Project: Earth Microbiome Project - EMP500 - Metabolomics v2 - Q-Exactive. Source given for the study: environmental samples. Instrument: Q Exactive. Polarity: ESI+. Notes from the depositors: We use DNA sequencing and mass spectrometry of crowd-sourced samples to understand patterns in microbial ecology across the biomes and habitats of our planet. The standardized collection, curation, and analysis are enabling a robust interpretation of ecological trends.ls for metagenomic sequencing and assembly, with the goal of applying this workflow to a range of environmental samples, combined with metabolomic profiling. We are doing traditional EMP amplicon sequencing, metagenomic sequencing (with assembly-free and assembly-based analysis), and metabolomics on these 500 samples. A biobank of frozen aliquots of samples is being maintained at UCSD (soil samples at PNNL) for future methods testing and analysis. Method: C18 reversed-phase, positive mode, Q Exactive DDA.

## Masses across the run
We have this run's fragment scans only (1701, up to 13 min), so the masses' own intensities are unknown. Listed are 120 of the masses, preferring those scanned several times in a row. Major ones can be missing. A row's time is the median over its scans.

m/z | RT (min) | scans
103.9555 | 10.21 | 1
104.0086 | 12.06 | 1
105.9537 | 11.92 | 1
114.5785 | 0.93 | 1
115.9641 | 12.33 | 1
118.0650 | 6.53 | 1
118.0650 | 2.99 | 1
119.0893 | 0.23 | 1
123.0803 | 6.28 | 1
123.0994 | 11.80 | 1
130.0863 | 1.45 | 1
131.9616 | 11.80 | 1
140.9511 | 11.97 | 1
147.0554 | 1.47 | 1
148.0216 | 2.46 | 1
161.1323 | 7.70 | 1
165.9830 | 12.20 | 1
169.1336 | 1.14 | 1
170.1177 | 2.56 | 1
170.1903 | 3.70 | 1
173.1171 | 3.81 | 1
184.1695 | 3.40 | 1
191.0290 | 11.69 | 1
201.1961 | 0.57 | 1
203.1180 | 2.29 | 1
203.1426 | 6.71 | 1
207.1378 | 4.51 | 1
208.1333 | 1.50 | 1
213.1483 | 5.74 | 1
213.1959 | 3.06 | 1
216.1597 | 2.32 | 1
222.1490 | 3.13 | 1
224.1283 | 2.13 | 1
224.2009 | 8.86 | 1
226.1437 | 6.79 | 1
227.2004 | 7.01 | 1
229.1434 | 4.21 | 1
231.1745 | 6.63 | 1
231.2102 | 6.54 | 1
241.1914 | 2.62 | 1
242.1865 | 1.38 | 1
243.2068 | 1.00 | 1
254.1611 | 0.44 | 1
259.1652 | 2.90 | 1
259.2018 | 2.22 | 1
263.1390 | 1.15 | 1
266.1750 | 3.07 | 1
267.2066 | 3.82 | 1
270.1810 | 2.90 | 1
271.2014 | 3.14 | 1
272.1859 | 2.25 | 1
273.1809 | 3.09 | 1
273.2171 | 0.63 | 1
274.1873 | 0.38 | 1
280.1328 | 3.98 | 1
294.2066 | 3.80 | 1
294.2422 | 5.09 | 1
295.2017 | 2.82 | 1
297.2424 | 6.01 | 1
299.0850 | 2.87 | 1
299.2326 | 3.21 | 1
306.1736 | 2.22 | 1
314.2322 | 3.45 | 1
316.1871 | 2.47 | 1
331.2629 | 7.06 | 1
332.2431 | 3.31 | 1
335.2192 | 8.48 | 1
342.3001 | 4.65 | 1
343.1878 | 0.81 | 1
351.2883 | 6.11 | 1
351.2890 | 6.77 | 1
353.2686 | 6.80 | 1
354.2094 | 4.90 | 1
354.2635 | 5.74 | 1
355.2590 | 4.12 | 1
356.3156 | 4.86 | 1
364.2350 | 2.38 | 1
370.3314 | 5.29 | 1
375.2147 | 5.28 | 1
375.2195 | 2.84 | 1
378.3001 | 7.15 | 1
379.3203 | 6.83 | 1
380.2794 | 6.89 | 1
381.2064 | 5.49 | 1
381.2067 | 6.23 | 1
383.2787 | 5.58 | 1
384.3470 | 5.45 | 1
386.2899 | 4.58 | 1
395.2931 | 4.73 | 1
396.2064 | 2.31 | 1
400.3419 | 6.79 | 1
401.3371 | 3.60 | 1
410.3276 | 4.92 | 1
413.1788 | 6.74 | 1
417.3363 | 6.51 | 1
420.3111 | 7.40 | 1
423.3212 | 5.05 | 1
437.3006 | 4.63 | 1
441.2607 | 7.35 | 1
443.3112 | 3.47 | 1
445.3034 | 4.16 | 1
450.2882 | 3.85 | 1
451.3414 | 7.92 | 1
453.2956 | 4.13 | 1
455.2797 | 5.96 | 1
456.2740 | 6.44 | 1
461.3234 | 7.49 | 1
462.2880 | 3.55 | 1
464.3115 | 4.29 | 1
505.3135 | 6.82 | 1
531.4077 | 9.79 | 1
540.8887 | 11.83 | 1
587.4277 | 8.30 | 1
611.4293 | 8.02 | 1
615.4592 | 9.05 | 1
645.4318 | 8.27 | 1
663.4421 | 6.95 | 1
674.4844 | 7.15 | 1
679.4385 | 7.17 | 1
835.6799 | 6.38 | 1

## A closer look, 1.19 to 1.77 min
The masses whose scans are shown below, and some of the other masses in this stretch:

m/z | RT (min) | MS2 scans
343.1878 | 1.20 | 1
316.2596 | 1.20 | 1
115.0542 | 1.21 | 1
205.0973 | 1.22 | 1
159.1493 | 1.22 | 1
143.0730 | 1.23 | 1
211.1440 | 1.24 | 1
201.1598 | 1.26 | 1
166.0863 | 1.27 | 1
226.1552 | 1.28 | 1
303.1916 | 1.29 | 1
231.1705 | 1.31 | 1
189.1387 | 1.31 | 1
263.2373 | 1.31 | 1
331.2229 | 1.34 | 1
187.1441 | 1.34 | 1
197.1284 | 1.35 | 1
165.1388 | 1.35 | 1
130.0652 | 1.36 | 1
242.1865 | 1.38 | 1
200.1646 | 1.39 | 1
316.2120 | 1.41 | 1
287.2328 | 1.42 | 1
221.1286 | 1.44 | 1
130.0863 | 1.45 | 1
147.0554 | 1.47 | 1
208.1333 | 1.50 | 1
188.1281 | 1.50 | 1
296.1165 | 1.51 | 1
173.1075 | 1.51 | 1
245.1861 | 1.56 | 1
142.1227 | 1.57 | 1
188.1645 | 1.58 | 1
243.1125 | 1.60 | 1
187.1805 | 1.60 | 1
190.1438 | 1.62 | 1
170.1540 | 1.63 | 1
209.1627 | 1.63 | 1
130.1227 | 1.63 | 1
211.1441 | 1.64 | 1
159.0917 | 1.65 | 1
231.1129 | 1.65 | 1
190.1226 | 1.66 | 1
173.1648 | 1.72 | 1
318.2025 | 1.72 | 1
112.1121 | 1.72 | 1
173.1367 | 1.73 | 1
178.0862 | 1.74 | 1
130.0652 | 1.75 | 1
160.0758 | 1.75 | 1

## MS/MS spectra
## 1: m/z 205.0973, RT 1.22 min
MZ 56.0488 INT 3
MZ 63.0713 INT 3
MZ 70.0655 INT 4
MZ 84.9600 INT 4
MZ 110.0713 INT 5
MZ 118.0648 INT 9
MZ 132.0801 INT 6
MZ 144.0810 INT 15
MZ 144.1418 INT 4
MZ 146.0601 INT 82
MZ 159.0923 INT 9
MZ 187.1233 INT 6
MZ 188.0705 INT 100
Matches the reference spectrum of Tryptophan. Formula C11H12N2O2, ion [M+H]+, structure NC(Cc1c[nH]c2ccccc12)C(=O)O. Ambiguous: O=C(O)CNCc1c[nH]c2ccccc12 fits too. Compound class: Organoheterocyclic compounds / Indoles and derivatives.
Annotated peaks: 118.0648 = C8H8N+ loss of C3H5NO2 | 132.0801 = C9H10N+ loss of C2H3NO2 | 144.0810 = C10H10N+ loss of CH3NO2 | 146.0601 = C9H8NO+ loss of C2H5NO | 159.0923 = C10H11N2+ loss of CH2O2 | 188.0705 = C11H10NO2+ loss of NH3

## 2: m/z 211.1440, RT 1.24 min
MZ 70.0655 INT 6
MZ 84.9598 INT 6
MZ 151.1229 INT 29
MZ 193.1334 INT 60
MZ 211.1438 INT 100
Likely formula C11H18N2O2 ([M+H]+, ion C11H19N2O2+).
Annotated peaks: 70.0655 = C4H8N+ | 151.1229 = C9H15N2+ loss of C2H4O2 | 193.1334 = C11H17N2O+ loss of H2O | 211.1438 = precursor

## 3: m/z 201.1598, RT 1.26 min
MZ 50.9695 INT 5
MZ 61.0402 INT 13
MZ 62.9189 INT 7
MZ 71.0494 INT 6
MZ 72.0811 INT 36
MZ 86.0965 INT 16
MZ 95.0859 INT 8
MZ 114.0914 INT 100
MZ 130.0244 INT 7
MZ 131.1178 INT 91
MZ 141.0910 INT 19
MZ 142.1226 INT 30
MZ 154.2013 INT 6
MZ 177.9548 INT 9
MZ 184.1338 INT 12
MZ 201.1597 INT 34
Likely formula C10H20N2O2 ([M+H]+, ion C10H21N2O2+).
Annotated peaks: 71.0494 = C4H7O+ | 72.0811 = C4H10N+ | 86.0965 = C5H12N+ | 95.0859 = C7H11+ | 114.0914 = C6H12NO+ loss of C4H9NO | 131.1178 = C6H15N2O+ loss of C4H6O | 141.0910 = C8H13O2+ loss of C2H8N2 | 142.1226 = C8H16NO+ loss of C2H5NO | 184.1338 = C10H18NO2+ loss of NH3 | 201.1597 = precursor

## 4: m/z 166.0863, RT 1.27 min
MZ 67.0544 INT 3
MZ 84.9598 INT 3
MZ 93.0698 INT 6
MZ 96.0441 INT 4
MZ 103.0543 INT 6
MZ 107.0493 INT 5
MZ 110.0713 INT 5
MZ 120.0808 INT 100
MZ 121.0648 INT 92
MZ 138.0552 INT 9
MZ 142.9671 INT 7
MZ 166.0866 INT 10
Likely formula C9H11NO2 ([M+H]+, ion C9H12NO2+).
Annotated peaks: 93.0698 = C7H9+ loss of C2H3NO2 | 103.0543 = C8H7+ loss of CH5NO2 | 107.0493 = C7H7O+ loss of C2H5NO | 120.0808 = C8H10N+ loss of CH2O2 | 121.0648 = C8H9O+ loss of CH3NO | 138.0552 = C7H8NO2+ loss of C2H4 | 166.0866 = precursor

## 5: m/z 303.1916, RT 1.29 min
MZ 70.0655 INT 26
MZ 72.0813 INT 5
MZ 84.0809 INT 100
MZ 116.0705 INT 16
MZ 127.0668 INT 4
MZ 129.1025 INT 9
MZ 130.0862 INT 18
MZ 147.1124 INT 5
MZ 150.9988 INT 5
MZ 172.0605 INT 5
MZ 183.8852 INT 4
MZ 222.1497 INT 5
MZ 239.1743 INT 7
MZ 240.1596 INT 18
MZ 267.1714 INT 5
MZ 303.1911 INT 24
Likely formula C14H26N2O5 ([M+H]+, ion C14H27N2O5+). Likely class: Carboxylic acids and derivatives.
Candidates for C14H26N2O5 [M+H]+, with the chance of each: 8-[[(5S)-5-amino-5-carboxypentyl]amino]-8-oxooctanoic acid, NC(CCCCNC(=O)CCCCCCC(=O)O)C(=O)O (in silico) 7% | 8-[[(1S)-5-amino-1-carboxypentyl]amino]-8-oxooctanoic acid, NCCCCC(NC(=O)CCCCCCC(=O)O)C(=O)O (in silico) 6% | something else 87%
Annotated peaks: 70.0655 = C4H8N+ | 72.0813 = C4H10N+ | 84.0809 = C5H10N+ | 116.0705 = C5H10NO2+ | 129.1025 = C6H13N2O+ | 130.0862 = C6H12NO2+ | 147.1124 = C6H15N2O2+ | 172.0605 = C7H10NO4+ | 239.1743 = C13H23N2O2+ loss of CH2O2 + H2O | 240.1596 = C13H22NO3+ loss of CH5NO2 | 303.1911 = precursor

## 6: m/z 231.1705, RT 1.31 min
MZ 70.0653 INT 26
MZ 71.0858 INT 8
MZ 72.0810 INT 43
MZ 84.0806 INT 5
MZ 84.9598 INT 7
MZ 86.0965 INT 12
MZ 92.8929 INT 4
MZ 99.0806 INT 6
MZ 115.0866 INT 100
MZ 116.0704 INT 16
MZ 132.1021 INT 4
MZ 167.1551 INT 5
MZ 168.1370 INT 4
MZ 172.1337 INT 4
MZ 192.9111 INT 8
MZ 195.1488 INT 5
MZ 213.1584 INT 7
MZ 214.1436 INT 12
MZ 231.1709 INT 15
Likely formula C11H22N2O3 ([M+H]+, ion C11H23N2O3+). Likely class: Carboxylic acids and derivatives.
Candidates for C11H22N2O3 [M+H]+, with the chance of each: Ornithine-C6:0, CCCCCC(=O)NC(CCCN)C(=O)O 16% | CC(C)CCC(=O)NC(CCCN)C(=O)O (in silico) 11% | something else 73%
Annotated peaks: 70.0653 = C4H8N+ | 71.0858 = C5H11+ | 72.0810 = C4H10N+ | 84.0806 = C5H10N+ | 86.0965 = C5H12N+ | 99.0806 = C6H11O+ | 115.0866 = C5H11N2O+ | 116.0704 = C5H10NO2+ | 132.1021 = C6H14NO2+ loss of C5H9NO | 167.1551 = C10H19N2+ loss of CH2O2 + H2O | 172.1337 = C9H18NO2+ loss of C2H5NO | 195.1488 = C11H19N2O+ loss of 2 H2O | 214.1436 = C11H20NO3+ loss of NH3 | 231.1709 = precursor

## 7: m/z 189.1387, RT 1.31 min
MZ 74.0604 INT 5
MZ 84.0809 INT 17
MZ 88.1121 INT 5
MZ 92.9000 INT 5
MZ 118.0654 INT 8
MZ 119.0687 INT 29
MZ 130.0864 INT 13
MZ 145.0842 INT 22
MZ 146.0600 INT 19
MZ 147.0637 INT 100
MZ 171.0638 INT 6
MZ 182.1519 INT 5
Tentative composition C12H17N2+. This ion alone may not settle the call. Much of the strong signal is not assigned to this ion.

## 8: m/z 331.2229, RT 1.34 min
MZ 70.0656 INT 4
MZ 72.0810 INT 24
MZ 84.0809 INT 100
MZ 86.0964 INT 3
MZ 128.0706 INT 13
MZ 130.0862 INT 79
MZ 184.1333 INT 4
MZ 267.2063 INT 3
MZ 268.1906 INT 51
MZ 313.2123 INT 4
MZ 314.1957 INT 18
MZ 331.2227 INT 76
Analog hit: Lys-C8:0 | CCCCCCCC(=O)NC(CCCCN)C(=O)O | [M+H]+ | delta +58.0055 | +C2H2O2. So [M+H]+ of C16H30N2O5. Treat the relationship as a lead only.
Annotated peaks: 70.0656 = C4H8N+ | 72.0810 = C4H10N+ | 84.0809 = C5H10N+ | 86.0964 = C5H12N+ | 128.0706 = C6H10NO2+ | 130.0862 = C6H12NO2+ | 184.1333 = C10H18NO2+ | 268.1906 = C15H26NO3+ loss of CH5NO2 | 313.2123 = C16H29N2O4+ loss of H2O | 314.1957 = C16H28NO5+ loss of NH3 | 331.2227 = precursor

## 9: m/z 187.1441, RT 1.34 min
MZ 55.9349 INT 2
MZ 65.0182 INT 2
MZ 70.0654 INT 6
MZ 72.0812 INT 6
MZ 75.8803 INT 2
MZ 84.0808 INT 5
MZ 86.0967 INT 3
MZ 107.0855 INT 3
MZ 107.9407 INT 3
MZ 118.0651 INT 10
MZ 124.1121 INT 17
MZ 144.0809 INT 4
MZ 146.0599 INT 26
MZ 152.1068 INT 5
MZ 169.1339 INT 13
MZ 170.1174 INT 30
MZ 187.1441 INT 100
The ion is C9H19N2O2+.
Annotated peaks: 70.0654 = C4H8N+ | 72.0812 = C4H10N+ | 84.0808 = C5H10N+ | 86.0967 = C5H12N+ | 107.0855 = C8H11+ | 124.1121 = C8H14N+ loss of CH5NO2 | 152.1068 = C9H14NO+ loss of H2O + NH3 | 169.1339 = C9H17N2O+ loss of H2O | 170.1174 = C9H16NO2+ loss of NH3 | 187.1441 = precursor

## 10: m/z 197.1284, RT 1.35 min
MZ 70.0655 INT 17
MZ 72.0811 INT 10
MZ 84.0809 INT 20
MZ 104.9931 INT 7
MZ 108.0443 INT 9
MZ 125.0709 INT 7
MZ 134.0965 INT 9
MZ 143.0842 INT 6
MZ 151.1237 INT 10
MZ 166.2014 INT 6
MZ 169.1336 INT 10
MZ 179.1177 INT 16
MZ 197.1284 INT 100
The ion is C10H17N2O2+.
Annotated peaks: 70.0655 = C4H8N+ | 72.0811 = C4H10N+ | 84.0809 = C5H10N+ | 108.0443 = C6H6NO+ loss of C4H11NO | 125.0709 = C6H9N2O+ loss of C4H8O | 134.0965 = C9H12N+ loss of CH5NO2 | 151.1237 = C9H15N2+ loss of CH2O2 | 169.1336 = C9H17N2O+ loss of CO | 179.1177 = C10H15N2O+ loss of H2O | 197.1284 = precursor

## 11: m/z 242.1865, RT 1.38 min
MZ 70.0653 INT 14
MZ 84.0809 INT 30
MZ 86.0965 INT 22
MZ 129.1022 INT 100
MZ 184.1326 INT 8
The ion is C12H24N3O2+. Likely class: Carboxylic acids and derivatives.
Candidates, with the chance of each: isoleucyl-lysine, CCC(C)C(N)C(=O)NC(CCCCN)C(=O)O as [M+H-H2O]+ 6% | 3-(4-aminobutyl)-6-(2-methylpropyl)piperazine-2,5-dione, CC(C)CC1NC(=O)C(CCCCN)NC1=O as [M+H]+ 6% | something else 88%
Annotated peaks: 70.0653 = C4H8N+ | 84.0809 = C5H10N+ | 86.0965 = C5H12N+ | 129.1022 = C6H13N2O+ | 184.1326 = C10H18NO2+ loss of C2H6N2

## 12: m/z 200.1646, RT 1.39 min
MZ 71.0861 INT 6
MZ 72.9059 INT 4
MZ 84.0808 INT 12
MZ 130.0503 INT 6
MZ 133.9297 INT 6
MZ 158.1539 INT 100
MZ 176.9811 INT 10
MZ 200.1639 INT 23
The ion is C11H22NO2+.
Annotated peaks: 71.0861 = C5H11+ | 84.0808 = C5H10N+ | 158.1539 = C9H20NO+ loss of C2H2O | 200.1639 = precursor

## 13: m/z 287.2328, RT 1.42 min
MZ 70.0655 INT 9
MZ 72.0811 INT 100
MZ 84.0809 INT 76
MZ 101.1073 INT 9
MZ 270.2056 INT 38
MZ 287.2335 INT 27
Likely formula C15H30N2O3 ([M+H]+, ion C15H31N2O3+).
Annotated peaks: 70.0655 = C4H8N+ | 72.0811 = C4H10N+ | 84.0809 = C5H10N+ | 101.1073 = C5H13N2+ | 270.2056 = C15H28NO3+ loss of NH3 | 287.2335 = precursor

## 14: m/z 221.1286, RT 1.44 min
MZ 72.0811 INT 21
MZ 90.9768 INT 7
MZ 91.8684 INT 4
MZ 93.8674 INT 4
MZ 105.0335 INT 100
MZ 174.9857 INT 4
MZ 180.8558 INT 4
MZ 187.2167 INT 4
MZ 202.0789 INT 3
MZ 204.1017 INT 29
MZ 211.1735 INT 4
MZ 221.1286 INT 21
Likely formula C12H16N2O2 ([M+H]+, ion C12H17N2O2+).
Annotated peaks: 72.0811 = C4H10N+ | 105.0335 = C7H5O+ | 204.1017 = C12H14NO2+ loss of NH3 | 221.1286 = precursor

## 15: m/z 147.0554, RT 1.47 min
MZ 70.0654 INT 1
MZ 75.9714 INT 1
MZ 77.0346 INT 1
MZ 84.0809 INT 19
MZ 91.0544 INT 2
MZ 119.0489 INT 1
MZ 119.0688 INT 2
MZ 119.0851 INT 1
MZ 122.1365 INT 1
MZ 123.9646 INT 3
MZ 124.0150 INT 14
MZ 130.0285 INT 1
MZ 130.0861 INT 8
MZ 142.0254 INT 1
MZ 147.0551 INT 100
Likely formula C8H6N2O ([M+H]+, ion C8H7N2O+).

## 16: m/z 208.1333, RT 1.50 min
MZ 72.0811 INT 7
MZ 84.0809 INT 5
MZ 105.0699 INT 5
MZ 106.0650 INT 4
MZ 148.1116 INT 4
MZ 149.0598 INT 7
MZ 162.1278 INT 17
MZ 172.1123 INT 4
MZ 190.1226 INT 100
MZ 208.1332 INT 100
The ion is C12H18NO2+.
Annotated peaks: 72.0811 = C4H10N+ | 84.0809 = C5H10N+ | 105.0699 = C8H9+ | 149.0598 = C9H9O2+ loss of C3H9N | 162.1278 = C11H16N+ loss of CH2O2 | 190.1226 = C12H16NO+ loss of H2O | 208.1332 = precursor

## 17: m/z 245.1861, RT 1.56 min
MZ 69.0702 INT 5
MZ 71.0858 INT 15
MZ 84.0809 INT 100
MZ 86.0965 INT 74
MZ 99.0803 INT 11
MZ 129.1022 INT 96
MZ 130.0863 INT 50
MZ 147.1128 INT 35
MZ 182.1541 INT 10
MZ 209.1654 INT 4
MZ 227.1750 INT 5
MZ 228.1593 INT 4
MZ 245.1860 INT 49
Level 3: C12H24N2O3 | [M+H]+ | CCCCCC(=O)NC(CCCCN)C(=O)O or isomer.
Annotated peaks: 71.0858 = C5H11+ | 84.0809 = C5H10N+ | 99.0803 = C6H11O+ | 129.1022 = C6H13N2O+ | 130.0863 = C6H12NO2+ | 147.1128 = C6H15N2O2+ loss of C6H10O | 182.1541 = C11H20NO+ loss of CH5NO2 | 245.1860 = precursor

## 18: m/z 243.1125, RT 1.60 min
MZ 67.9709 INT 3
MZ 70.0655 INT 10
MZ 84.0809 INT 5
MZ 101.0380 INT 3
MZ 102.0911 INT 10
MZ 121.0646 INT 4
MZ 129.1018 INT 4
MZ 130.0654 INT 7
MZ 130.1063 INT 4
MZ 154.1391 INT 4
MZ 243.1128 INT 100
Tentative composition C14H15N2O2+.
Annotated peaks: 70.0655 = C4H8N+ | 84.0809 = C5H10N+ | 101.0380 = C8H5+ | 121.0646 = C8H9O+ | 130.0654 = C9H8N+ | 243.1128 = precursor

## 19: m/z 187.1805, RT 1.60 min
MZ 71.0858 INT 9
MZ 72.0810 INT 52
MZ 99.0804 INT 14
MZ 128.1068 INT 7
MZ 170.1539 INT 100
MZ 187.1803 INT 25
Neutral formula C10H22N2O ([M+H]+); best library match putrescine-C6:0, SMILES CCCCCC(=O)NCCCCN.
Annotated peaks: 71.0858 = C5H11+ (*CCCCC) | 72.0810 = C4H10N+ (*CCCCN) | 99.0804 = C6H11O+ (*C(=O)CCCCC) | 128.1068 = C7H14NO+ (*CNC(=O)CCCCC) | 170.1539 = C10H20NO+ loss of NH3 | 187.1803 = precursor

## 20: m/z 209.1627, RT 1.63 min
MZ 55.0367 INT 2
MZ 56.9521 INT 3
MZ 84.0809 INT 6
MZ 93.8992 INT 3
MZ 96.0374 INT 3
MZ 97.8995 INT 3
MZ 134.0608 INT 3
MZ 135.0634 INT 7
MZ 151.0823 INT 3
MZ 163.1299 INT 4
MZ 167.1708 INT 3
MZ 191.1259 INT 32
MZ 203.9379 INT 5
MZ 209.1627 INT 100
Appears at about the same time as scan 19, and together they fit one molecule, C10H22N2O, as [M+H]+ there and [M+Na]+ here. The ion is then C10H22N2NaO+.

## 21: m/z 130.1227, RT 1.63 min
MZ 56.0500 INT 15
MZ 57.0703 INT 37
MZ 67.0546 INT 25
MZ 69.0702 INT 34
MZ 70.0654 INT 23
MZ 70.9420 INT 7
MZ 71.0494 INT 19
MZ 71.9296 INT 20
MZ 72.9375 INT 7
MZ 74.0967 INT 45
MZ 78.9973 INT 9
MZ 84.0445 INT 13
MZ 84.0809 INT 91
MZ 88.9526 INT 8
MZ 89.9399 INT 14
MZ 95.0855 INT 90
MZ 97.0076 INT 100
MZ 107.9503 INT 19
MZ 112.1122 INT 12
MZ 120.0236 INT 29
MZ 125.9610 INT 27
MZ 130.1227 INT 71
The ion is C7H16NO+.
Annotated peaks: 56.0500 = C3H6N+ loss of C4H10O | 57.0703 = C4H9+ loss of C3H7NO | 67.0546 = C5H7+ | 69.0702 = C5H9+ loss of C2H7NO | 70.0654 = C4H8N+ loss of C3H8O | 71.0494 = C4H7O+ loss of C3H9N | 74.0967 = C4H12N+ loss of C3H4O | 84.0809 = C5H10N+ loss of C2H6O | 95.0855 = C7H11+ loss of H2O + NH3 | 112.1122 = C7H14N+ loss of H2O | 130.1227 = precursor

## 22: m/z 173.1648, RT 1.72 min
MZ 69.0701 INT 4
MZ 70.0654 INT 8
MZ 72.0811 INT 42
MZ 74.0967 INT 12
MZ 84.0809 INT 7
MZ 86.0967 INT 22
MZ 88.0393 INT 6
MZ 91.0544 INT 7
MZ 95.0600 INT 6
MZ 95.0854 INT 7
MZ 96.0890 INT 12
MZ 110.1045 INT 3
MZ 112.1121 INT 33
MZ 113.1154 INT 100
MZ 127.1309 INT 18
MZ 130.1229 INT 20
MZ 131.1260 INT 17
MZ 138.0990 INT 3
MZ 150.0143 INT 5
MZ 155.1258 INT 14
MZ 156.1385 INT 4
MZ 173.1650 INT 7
Likely formula C9H20N2O ([M+H]+, ion C9H21N2O+).

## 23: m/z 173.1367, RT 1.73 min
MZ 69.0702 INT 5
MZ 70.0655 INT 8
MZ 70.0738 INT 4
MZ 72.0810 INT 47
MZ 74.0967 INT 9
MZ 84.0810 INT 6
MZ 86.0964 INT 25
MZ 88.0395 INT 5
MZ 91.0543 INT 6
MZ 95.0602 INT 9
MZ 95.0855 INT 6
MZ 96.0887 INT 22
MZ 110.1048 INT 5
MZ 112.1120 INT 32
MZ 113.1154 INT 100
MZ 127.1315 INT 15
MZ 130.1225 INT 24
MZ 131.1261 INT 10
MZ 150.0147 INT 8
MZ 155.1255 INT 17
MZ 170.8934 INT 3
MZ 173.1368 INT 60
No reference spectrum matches. No formula scored well. Losses from the precursor: H2O to 155.1255, CH2O2 to 127.1315, C2H4O2 to 113.1154. Fragments with one fitting formula: 74.0967 C4H12N+.

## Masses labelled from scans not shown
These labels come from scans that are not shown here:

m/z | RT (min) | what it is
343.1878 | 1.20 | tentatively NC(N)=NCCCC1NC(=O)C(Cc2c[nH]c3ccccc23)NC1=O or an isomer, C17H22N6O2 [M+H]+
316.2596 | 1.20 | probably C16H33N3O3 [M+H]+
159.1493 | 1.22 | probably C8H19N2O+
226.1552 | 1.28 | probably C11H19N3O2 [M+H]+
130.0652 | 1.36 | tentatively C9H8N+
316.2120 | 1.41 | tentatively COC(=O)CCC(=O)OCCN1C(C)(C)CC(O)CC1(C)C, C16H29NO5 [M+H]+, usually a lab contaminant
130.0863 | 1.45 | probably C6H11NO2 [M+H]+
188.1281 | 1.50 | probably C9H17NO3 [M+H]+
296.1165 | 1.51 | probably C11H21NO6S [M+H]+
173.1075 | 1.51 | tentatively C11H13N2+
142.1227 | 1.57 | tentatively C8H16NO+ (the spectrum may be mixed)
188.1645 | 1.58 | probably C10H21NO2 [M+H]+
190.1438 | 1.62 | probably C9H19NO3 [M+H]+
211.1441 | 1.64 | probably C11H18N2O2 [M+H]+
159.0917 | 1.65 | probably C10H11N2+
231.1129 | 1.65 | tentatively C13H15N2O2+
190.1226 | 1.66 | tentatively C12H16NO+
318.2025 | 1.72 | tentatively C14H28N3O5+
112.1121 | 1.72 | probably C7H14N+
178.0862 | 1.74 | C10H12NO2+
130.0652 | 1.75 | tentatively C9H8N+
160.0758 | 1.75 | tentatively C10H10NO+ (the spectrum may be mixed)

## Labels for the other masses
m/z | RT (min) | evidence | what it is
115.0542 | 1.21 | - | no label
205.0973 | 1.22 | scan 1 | putatively Tryptophan or an isomer, C11H12N2O2 [M+H]+
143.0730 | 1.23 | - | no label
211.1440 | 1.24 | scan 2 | probably C11H18N2O2 [M+H]+
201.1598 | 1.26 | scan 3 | probably C10H20N2O2 [M+H]+
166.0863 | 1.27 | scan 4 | probably C9H11NO2 [M+H]+
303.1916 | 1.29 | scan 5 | probably C14H26N2O5 [M+H]+
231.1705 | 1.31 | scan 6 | probably C11H22N2O3 [M+H]+
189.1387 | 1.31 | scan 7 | tentatively C12H17N2+ (the spectrum may be mixed)
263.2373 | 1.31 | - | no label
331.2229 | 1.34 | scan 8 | probably C16H30N2O5 [M+H]+
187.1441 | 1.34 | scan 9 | C9H19N2O2+
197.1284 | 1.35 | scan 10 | C10H17N2O2+
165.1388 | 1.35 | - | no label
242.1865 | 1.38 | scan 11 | C12H24N3O2+
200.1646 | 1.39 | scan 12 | C11H22NO2+
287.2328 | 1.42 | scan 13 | probably C15H30N2O3 [M+H]+
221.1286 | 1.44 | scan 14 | probably C12H16N2O2 [M+H]+
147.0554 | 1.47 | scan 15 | probably C8H6N2O [M+H]+
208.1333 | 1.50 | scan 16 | C12H18NO2+
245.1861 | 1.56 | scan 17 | tentatively CCCCCC(=O)NC(CCCCN)C(=O)O or an isomer, C12H24N2O3 [M+H]+
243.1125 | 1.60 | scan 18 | tentatively C14H15N2O2+
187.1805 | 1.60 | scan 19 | putatively putrescine-C6:0, C10H22N2O [M+H]+
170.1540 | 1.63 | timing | probably [M+H-NH3]+ of the molecule that gives 187.1805 (putatively putrescine-C6:0)
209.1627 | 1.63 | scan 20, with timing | probably [M+Na]+ of the molecule that gives 187.1805 (putatively putrescine-C6:0)
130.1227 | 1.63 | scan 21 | C7H16NO+
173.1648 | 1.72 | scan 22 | probably C9H20N2O [M+H]+
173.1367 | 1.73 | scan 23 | no label

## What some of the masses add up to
- At 1.60 min, 3 masses probably come from one molecule, putatively putrescine-C6:0 (C10H22N2O): 187.1805 [M+H]+, 209.1627 [M+Na]+ and 170.1540 [M+H-NH3]+.